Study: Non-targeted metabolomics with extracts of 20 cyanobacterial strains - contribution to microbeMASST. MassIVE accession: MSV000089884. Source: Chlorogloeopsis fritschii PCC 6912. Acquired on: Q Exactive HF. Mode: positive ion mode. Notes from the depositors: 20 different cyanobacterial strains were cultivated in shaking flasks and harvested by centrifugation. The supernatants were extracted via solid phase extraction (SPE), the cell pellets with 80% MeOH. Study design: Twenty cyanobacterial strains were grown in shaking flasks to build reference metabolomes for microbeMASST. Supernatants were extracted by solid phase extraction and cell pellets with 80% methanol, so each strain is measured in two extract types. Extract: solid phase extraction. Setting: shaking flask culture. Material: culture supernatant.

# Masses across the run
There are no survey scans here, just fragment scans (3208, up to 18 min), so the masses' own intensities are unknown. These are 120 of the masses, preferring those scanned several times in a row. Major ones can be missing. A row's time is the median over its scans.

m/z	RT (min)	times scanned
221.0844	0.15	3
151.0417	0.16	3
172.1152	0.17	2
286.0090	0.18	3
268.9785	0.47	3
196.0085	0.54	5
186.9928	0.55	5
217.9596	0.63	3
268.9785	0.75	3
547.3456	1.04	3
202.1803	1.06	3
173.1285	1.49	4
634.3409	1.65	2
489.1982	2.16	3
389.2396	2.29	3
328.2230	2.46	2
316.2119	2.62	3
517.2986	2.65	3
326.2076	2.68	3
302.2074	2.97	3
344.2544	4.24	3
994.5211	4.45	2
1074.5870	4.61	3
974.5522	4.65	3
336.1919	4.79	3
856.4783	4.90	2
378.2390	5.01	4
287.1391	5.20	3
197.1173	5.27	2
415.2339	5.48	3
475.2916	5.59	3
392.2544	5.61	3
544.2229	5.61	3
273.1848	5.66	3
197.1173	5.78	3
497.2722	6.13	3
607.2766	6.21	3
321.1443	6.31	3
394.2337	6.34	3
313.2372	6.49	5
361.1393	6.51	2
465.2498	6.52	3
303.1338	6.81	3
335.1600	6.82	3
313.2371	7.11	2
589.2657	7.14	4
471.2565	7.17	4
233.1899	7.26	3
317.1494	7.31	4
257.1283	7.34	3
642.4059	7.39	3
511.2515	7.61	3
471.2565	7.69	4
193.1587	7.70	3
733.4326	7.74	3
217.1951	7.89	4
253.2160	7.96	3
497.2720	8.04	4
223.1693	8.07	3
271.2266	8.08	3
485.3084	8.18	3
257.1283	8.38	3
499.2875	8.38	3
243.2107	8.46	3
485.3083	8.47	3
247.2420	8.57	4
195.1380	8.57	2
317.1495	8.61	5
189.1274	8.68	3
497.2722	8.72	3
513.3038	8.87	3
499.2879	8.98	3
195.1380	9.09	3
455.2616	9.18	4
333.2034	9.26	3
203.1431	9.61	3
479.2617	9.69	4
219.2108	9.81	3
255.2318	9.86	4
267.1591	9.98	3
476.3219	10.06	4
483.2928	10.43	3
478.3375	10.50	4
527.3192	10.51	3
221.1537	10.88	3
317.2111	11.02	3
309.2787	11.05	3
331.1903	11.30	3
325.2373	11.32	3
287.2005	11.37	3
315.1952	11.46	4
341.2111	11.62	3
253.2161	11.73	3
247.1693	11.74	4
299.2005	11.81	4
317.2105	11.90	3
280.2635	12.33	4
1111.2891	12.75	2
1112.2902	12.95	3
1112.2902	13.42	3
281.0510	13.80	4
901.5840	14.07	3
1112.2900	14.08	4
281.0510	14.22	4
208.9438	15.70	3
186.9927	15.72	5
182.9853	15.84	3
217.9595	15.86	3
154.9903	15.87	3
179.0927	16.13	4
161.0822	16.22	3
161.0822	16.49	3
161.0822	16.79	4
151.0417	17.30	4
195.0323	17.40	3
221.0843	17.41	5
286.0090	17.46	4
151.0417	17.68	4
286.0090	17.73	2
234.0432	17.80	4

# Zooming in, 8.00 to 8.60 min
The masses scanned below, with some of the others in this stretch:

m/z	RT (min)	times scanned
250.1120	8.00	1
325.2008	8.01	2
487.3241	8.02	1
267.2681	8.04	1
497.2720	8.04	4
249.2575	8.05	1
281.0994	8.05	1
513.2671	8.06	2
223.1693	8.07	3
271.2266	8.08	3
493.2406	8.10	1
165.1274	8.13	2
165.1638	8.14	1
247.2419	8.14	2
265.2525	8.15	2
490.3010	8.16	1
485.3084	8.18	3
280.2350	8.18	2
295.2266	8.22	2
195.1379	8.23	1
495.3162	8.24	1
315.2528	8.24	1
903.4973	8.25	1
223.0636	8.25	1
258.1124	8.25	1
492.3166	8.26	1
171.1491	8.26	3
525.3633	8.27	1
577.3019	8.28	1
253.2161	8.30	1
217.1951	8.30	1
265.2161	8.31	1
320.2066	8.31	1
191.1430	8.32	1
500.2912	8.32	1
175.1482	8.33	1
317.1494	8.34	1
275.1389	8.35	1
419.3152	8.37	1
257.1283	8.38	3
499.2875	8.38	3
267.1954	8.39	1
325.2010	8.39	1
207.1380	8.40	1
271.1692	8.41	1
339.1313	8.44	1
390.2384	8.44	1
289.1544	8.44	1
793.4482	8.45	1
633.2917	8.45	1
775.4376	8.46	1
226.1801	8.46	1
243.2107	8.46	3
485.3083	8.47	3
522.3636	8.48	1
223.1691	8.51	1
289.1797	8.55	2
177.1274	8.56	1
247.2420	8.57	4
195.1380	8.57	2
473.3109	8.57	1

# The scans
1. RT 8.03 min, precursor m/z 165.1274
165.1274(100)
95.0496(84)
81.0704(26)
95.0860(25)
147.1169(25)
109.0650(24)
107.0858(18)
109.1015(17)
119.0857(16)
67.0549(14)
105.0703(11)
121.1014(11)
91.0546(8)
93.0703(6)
Assigned product ions: 95.0496 C6H7O+, 81.0704 C6H9+. The ion is C11H17O+.

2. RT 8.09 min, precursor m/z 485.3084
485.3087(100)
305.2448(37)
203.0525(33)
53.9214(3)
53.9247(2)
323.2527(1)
Precursor loses C6H12O6 to 305.2448. Ion C24H46NaO8+, likely [M+Na]+ of C24H46O8; structure open.

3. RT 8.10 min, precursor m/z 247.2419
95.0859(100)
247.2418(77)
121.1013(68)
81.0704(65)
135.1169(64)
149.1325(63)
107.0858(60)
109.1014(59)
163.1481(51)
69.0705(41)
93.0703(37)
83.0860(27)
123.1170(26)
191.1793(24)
Peaks explained: 121.1013 C9H13+, 95.0859 C7H11+, 81.0704 C6H9+. The ion is C18H31+.

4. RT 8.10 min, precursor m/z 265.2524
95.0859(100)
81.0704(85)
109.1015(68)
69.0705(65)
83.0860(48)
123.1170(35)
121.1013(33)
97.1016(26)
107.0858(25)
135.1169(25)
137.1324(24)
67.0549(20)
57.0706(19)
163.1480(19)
Fragments: 123.1170 C9H15+, 109.1015 C8H13+, 95.0859 C7H11+, 83.0860 C6H11+, 81.0704 C6H9+, 69.0705 C5H9+. C18H34O2, seen as [M+H-H2O]+: FA 18:1. Belongs to fatty acid.

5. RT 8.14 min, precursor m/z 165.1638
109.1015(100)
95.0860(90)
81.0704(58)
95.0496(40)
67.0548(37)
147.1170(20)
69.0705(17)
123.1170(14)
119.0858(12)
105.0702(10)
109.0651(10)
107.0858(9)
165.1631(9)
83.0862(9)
Peaks explained: 109.1015 C8H13+, 95.0860 C7H11+, 81.0704 C6H9+. The ion is C12H21+.

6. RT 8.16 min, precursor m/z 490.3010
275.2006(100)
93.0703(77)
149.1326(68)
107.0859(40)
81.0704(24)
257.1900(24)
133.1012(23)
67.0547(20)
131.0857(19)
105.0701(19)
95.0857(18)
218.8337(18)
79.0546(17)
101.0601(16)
Ranked ion formulas (unconfirmed): C24H44NO9+, score 0.74. Assuming C24H44NO9+: fragments: 149.1326 C11H17+, 107.0859 C8H11+, 93.0703 C7H9+.

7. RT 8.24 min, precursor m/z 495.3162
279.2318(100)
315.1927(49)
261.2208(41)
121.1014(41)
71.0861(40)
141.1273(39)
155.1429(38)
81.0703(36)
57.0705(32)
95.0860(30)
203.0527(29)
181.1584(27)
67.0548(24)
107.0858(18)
Small ions: 141.1273 C9H17O+, 121.1014 C9H13+, 95.0860 C7H11+, 81.0703 C6H9+, 71.0861 C5H11+.

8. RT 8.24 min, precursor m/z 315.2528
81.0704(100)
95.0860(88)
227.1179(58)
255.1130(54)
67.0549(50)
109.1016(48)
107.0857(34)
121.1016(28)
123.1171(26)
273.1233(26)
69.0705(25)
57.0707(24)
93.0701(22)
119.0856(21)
Fragment formulas: 95.0860 C7H11+, 81.0704 C6H9+. The ion is C18H35O4+.

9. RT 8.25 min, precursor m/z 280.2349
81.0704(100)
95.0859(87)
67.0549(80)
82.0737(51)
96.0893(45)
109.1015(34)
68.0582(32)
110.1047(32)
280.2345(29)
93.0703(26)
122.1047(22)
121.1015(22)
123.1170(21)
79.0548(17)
The ion is C18H31O2+. Likely class: Fatty Acyls. The selected precursor is its M+1 isotope peak.

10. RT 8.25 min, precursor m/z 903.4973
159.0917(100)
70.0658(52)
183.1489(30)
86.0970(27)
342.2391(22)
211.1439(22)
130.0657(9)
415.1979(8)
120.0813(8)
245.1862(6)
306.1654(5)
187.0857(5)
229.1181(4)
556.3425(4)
Small ions: 159.0917 C10H11N2+, 130.0657 C9H8N+, 120.0813 C8H10N+, 86.0970 C5H12N+, 70.0658 C4H8N+. Often a marker: 159.0917 (tryptophan immonium), 86.0970 (leucine or isoleucine immonium), 70.0658 (proline immonium); isomers are possible.

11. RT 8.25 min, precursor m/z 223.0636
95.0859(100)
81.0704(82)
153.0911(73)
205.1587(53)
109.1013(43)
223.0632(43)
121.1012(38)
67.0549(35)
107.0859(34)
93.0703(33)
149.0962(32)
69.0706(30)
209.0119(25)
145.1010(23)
Small ions: 107.0859 C8H11+, 95.0859 C7H11+, 93.0703 C7H9+, 81.0704 C6H9+.

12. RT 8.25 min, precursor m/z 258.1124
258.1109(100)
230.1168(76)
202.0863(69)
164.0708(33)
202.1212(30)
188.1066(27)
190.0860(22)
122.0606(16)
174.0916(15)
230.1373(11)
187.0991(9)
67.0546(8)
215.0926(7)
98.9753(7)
Small ions: 122.0606 C7H8NO+, 67.0546 C5H7+.

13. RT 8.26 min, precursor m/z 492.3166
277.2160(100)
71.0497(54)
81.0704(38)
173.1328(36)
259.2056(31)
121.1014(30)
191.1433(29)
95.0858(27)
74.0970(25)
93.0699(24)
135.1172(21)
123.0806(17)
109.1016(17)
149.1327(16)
Best ion formula, uncertain: C24H46NO9+. This ion alone may not settle the call.

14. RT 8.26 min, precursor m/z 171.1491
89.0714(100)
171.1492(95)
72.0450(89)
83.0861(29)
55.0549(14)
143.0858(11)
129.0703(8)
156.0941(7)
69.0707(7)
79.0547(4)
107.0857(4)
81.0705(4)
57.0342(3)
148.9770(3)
Assigned ions: 89.0714 C3H9N2O+, 83.0861 C6H11+, 72.0450 C3H6NO+, 55.0549 C4H7+. Ion C9H19N2O+, likely [M+H]+ of C9H18N2O; structure open.
Ranked candidates for C9H18N2O [M+H]+: 49% 3-Cyclohexyl-1,1-dimethylurea, CN(C)C(=O)NC1CCCCC1; 51% not listed

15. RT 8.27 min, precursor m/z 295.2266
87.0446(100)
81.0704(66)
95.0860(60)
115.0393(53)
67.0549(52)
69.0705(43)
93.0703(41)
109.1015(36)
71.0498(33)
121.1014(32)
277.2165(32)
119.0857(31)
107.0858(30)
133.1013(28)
Fragment formulas: 115.0393 C5H7O3+, 95.0860 C7H11+, 87.0446 C4H7O2+, 81.0704 C6H9+. The ion is C18H31O3+.

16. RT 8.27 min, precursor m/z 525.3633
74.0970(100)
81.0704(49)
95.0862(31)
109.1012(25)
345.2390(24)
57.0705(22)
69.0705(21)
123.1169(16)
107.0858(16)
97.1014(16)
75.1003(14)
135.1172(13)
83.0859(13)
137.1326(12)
Small ions: 109.1012 C8H13+, 95.0862 C7H11+, 81.0704 C6H9+, 74.0970 C4H12N+, 57.0705 C4H9+.

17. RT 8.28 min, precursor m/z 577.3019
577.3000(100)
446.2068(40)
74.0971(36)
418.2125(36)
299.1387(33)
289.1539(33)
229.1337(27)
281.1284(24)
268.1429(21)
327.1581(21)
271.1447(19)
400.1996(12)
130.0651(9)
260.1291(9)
The ion at 289.1539 would be the monomer if this is a proton-bound dimer. Small ions: 130.0651 C9H8N+. Often a marker: 130.0651 (indole methylene); isomers are possible.

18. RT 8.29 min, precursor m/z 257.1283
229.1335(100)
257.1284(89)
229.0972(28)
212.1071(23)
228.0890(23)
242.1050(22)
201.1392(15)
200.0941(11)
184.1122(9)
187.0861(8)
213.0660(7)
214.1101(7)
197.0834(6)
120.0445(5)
Fragments: 229.1335 C14H17N2O+, 229.0972 C13H13N2O2+, 212.1071 C14H14NO+, 201.1392 C13H17N2+. The ion is C15H17N2O2+. May be an in-source fragment.

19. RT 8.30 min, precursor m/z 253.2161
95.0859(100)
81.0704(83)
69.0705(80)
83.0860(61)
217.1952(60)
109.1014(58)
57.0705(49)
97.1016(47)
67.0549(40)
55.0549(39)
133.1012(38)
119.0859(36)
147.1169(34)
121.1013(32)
Peaks explained: 95.0859 C7H11+, 81.0704 C6H9+. The ion is C16H29O2+. Likely class: Fatty Acyls.

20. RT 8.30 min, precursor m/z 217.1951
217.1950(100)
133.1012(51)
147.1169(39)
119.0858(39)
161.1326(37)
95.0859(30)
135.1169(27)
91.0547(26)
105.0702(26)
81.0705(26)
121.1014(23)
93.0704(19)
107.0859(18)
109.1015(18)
Assigned product ions: 161.1326 C12H17+, 147.1169 C11H15+, 133.1012 C10H13+, 119.0858 C9H11+. The ion is C16H25+.

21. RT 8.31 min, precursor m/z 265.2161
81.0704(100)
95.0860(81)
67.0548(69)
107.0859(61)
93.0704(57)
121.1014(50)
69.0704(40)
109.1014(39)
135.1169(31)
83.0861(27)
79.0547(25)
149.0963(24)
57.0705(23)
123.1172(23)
Fragments: 121.1014 C9H13+, 107.0859 C8H11+, 95.0860 C7H11+, 93.0704 C7H9+, 81.0704 C6H9+, 67.0548 C5H7+. The ion is C17H29O2+. Likely class: Fatty Acyls.

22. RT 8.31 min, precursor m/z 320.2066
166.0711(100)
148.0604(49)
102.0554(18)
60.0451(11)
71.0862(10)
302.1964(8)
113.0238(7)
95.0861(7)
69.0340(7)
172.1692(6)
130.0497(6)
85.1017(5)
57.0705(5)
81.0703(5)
Fragment formulas: 302.1964 C15H28NO5+, 166.0711 C5H12NO5+, 148.0604 C5H10NO4+, 102.0554 C4H8NO2+, 95.0861 C7H11+, 71.0862 C5H11+. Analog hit: Glu-C10:0 | CCCCCCCCCC(=O)NC(CCC(=O)O)C(=O)O | [M+H]+ | delta +18.0106 | +H2O. Ion formula C15H30NO6+. Probably water added: a hydrated form, or a less dehydrated ion of the same compound; the site is not known. The formula is firmer than the structure.

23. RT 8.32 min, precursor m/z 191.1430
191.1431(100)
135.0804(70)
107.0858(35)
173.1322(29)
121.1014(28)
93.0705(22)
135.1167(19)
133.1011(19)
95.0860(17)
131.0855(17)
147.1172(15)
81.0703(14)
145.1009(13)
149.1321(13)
Assigned ions: 135.0804 C9H11O+, 107.0858 C8H11+. The ion is C13H19O+.

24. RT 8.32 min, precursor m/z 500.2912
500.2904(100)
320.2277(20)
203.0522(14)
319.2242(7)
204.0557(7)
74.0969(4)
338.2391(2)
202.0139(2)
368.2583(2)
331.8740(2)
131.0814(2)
Precursor loses C6H10O5 to 338.2391, C6H12O6 to 320.2277. The ion is C24H44NaO9+. The selected precursor is its M+1 isotope peak.

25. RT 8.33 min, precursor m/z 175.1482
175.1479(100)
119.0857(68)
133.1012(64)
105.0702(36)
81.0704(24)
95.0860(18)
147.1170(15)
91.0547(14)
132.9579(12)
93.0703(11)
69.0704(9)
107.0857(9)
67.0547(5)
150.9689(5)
Assigned ions: 133.1012 C10H13+, 119.0857 C9H11+, 105.0702 C8H9+. The ion is C13H19+.
Ranked candidates for C13H20O [M+H-H2O]+: 12% 2,5,5-trimethyl-1,3,6,7-tetrahydronaphthalen-2-ol, CC1(O)CC=C2C(=CCCC2(C)C)C1; 3% CC1=CC2=CC(O)CC(C)(C)C2CC1 (in silico); 85% not listed

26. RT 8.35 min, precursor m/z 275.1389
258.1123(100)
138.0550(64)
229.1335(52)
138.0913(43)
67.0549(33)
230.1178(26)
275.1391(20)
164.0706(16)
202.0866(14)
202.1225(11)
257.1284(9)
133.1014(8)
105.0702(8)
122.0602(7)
Precursor loses NH3 to 258.1123, CH3NO to 230.1178, CH2O2 to 229.1335. Peaks explained: 258.1123 C15H16NO3+, 230.1178 C14H16NO2+, 229.1335 C14H17N2O+, 138.0913 C8H12NO+, 138.0550 C7H8NO2+, 67.0549 C5H7+. Ion C15H19N2O3+, likely [M+H]+ of C15H18N2O3; structure open.

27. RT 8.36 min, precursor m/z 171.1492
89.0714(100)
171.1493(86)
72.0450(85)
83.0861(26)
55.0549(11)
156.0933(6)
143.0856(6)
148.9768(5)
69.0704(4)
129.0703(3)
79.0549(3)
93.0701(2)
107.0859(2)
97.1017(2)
Ion C9H19N2O+, likely [M+H]+ of C9H18N2O; structure open.
Ranked candidates for C9H18N2O [M+H]+: 49% 3-Cyclohexyl-1,1-dimethylurea, CN(C)C(=O)NC1CCCCC1; 51% not listed

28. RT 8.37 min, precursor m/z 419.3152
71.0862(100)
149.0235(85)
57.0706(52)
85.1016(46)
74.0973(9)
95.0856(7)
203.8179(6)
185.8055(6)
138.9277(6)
Small ions: 149.0235 C8H5O3+, 95.0856 C7H11+, 85.1016 C6H13+, 71.0862 C5H11+. Often a marker: 149.0235 (phthalate); isomers are possible.

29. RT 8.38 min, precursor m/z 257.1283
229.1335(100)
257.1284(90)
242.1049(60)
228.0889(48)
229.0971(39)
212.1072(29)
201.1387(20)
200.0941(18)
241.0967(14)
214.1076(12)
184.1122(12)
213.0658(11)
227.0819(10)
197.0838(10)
Appears at about the same time as scan 26, and the two masses fit one molecule, C15H18N2O3, as [M+H]+ there and [M+H-H2O]+ here. That would make the ion C15H17N2O2+.

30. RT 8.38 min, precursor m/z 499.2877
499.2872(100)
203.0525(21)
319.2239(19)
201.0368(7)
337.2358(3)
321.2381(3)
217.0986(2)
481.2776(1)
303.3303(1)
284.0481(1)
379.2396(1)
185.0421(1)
Assigned ions: 481.2776 C24H42NaO8+, 337.2358 C18H34NaO4+, 203.0525 C6H12NaO6+, 201.0368 C6H10NaO6+. Ion C24H44NaO9+, likely [M+Na]+ of C24H44O9; structure open. Likely class: Fatty Acyls.

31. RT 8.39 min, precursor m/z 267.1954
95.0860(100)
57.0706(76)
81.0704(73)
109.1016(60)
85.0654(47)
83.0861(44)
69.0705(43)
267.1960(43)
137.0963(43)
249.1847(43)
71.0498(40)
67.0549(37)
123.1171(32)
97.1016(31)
Assigned product ions: 95.0860 C7H11+, 81.0704 C6H9+, 57.0706 C4H9+. The ion is C16H27O3+.

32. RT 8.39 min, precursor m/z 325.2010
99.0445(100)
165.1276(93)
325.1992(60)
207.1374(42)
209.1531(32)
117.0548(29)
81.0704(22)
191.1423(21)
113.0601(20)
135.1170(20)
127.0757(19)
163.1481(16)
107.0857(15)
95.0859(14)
Precursor loses C6H10O5 to 163.1481. Small ions: 165.1276 C11H17O+, 117.0548 C5H9O3+, 113.0601 C6H9O2+, 99.0445 C5H7O2+, 81.0704 C6H9+.

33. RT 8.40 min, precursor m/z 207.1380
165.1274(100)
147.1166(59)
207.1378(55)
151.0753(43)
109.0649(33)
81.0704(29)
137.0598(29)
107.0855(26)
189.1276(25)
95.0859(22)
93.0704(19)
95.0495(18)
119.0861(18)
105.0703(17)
Fragments: 165.1274 C11H17O+, 151.0753 C9H11O2+, 147.1166 C11H15+. The ion is C13H19O2+.
Ranked candidates for C13H18O2 [M+H]+: 11% 4-Oxo-b-ionone, CC(=O)C=CC1=C(C)C(=O)CCC1(C)C; 6% 3,5,5-trimethyl-4-[(E)-3-oxobut-1-enyl]cyclohex-2-en-1-one, CC(=O)C=CC1C(C)=CC(=O)CC1(C)C; 83% not listed

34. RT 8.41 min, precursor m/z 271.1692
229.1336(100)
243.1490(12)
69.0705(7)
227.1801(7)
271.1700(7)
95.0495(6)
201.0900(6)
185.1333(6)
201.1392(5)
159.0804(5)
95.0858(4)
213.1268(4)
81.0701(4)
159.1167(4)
Fragment formulas: 227.1801 C17H23+, 69.0705 C5H9+. Best ion formula, uncertain: C18H23O2+. Much of the strong signal is not assigned to this ion.

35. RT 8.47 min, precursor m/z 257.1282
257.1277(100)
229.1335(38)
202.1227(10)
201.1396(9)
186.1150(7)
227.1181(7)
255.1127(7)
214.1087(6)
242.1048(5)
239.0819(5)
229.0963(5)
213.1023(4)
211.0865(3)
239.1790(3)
Elutes with scan 26, and together they fit one molecule, C15H18N2O3, as [M+H]+ there and [M+H-H2O]+ here. So this ion is probably C15H17N2O2+.

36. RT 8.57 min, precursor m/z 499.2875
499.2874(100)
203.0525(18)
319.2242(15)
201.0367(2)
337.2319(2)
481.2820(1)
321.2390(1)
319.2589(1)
Assigned product ions: 203.0525 C6H12NaO6+, 201.0367 C6H10NaO6+. Ion C24H44NaO9+, likely [M+Na]+ of C24H44O9; structure open. Likely class: Fatty Acyls.

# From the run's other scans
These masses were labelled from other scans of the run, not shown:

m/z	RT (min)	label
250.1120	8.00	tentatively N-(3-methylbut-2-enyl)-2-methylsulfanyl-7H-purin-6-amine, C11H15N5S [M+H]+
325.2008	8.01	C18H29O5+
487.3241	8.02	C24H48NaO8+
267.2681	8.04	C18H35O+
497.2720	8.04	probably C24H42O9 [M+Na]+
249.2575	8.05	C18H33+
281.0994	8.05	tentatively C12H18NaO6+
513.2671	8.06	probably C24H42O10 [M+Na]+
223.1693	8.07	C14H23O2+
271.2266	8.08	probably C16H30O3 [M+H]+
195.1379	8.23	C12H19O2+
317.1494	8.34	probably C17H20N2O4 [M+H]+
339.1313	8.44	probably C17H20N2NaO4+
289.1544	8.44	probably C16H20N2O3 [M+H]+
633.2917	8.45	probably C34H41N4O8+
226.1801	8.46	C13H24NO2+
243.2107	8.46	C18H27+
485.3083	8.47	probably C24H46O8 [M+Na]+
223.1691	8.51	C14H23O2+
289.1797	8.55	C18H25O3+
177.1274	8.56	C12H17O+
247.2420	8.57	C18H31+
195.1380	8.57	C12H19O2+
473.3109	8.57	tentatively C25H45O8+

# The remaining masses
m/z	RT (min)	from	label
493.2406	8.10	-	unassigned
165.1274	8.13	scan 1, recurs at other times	C11H17O+ (perhaps background, or a peak's tail)
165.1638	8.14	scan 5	C12H21+
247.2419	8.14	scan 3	C18H31+
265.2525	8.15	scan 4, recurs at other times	putatively FA 18:1, C18H34O2 [M+H-H2O]+ (perhaps background, or a peak's tail)
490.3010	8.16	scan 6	unassigned
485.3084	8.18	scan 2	probably C24H46O8 [M+Na]+
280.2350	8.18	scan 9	perhaps an isotope peak of C18H31O2+
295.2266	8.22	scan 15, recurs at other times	C18H31O3+ (perhaps background, or a peak's tail)
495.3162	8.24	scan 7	unassigned
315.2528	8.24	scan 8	C18H35O4+
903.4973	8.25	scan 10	unassigned
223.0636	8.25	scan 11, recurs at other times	unassigned (perhaps background, or a peak's tail)
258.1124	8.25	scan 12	unassigned
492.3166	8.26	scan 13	tentatively C24H46NO9+
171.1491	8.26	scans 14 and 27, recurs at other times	probably C9H18N2O [M+H]+ (perhaps background, or a peak's tail)
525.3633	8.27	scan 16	unassigned
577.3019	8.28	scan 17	unassigned
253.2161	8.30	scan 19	C16H29O2+
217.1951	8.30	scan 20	C16H25+
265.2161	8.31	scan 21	C17H29O2+
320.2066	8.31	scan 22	C15H30NO6+
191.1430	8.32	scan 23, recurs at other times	C13H19O+ (perhaps background, or a peak's tail)
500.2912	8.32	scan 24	perhaps an isotope peak of C24H44NaO9+
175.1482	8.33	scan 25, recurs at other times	C13H19+ (perhaps background, or a peak's tail)
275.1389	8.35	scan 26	probably C15H18N2O3 [M+H]+
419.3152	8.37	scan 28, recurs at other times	unassigned (perhaps background, or a peak's tail)
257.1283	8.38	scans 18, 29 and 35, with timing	probably [M+H-H2O]+ of the molecule that gives 275.1389 (C15H18N2O3)
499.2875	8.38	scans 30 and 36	probably C24H44O9 [M+Na]+
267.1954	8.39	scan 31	C16H27O3+
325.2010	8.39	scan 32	unassigned
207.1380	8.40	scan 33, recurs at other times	C13H19O2+ (perhaps background, or a peak's tail)
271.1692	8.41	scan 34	tentatively C18H23O2+ (the spectrum may be mixed)
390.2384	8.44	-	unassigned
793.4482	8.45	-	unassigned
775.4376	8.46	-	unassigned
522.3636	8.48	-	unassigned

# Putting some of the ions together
- At 8.35 min, 2 masses probably come from one molecule, C15H18N2O3: 275.1389 [M+H]+ and 257.1283 [M+H-H2O]+.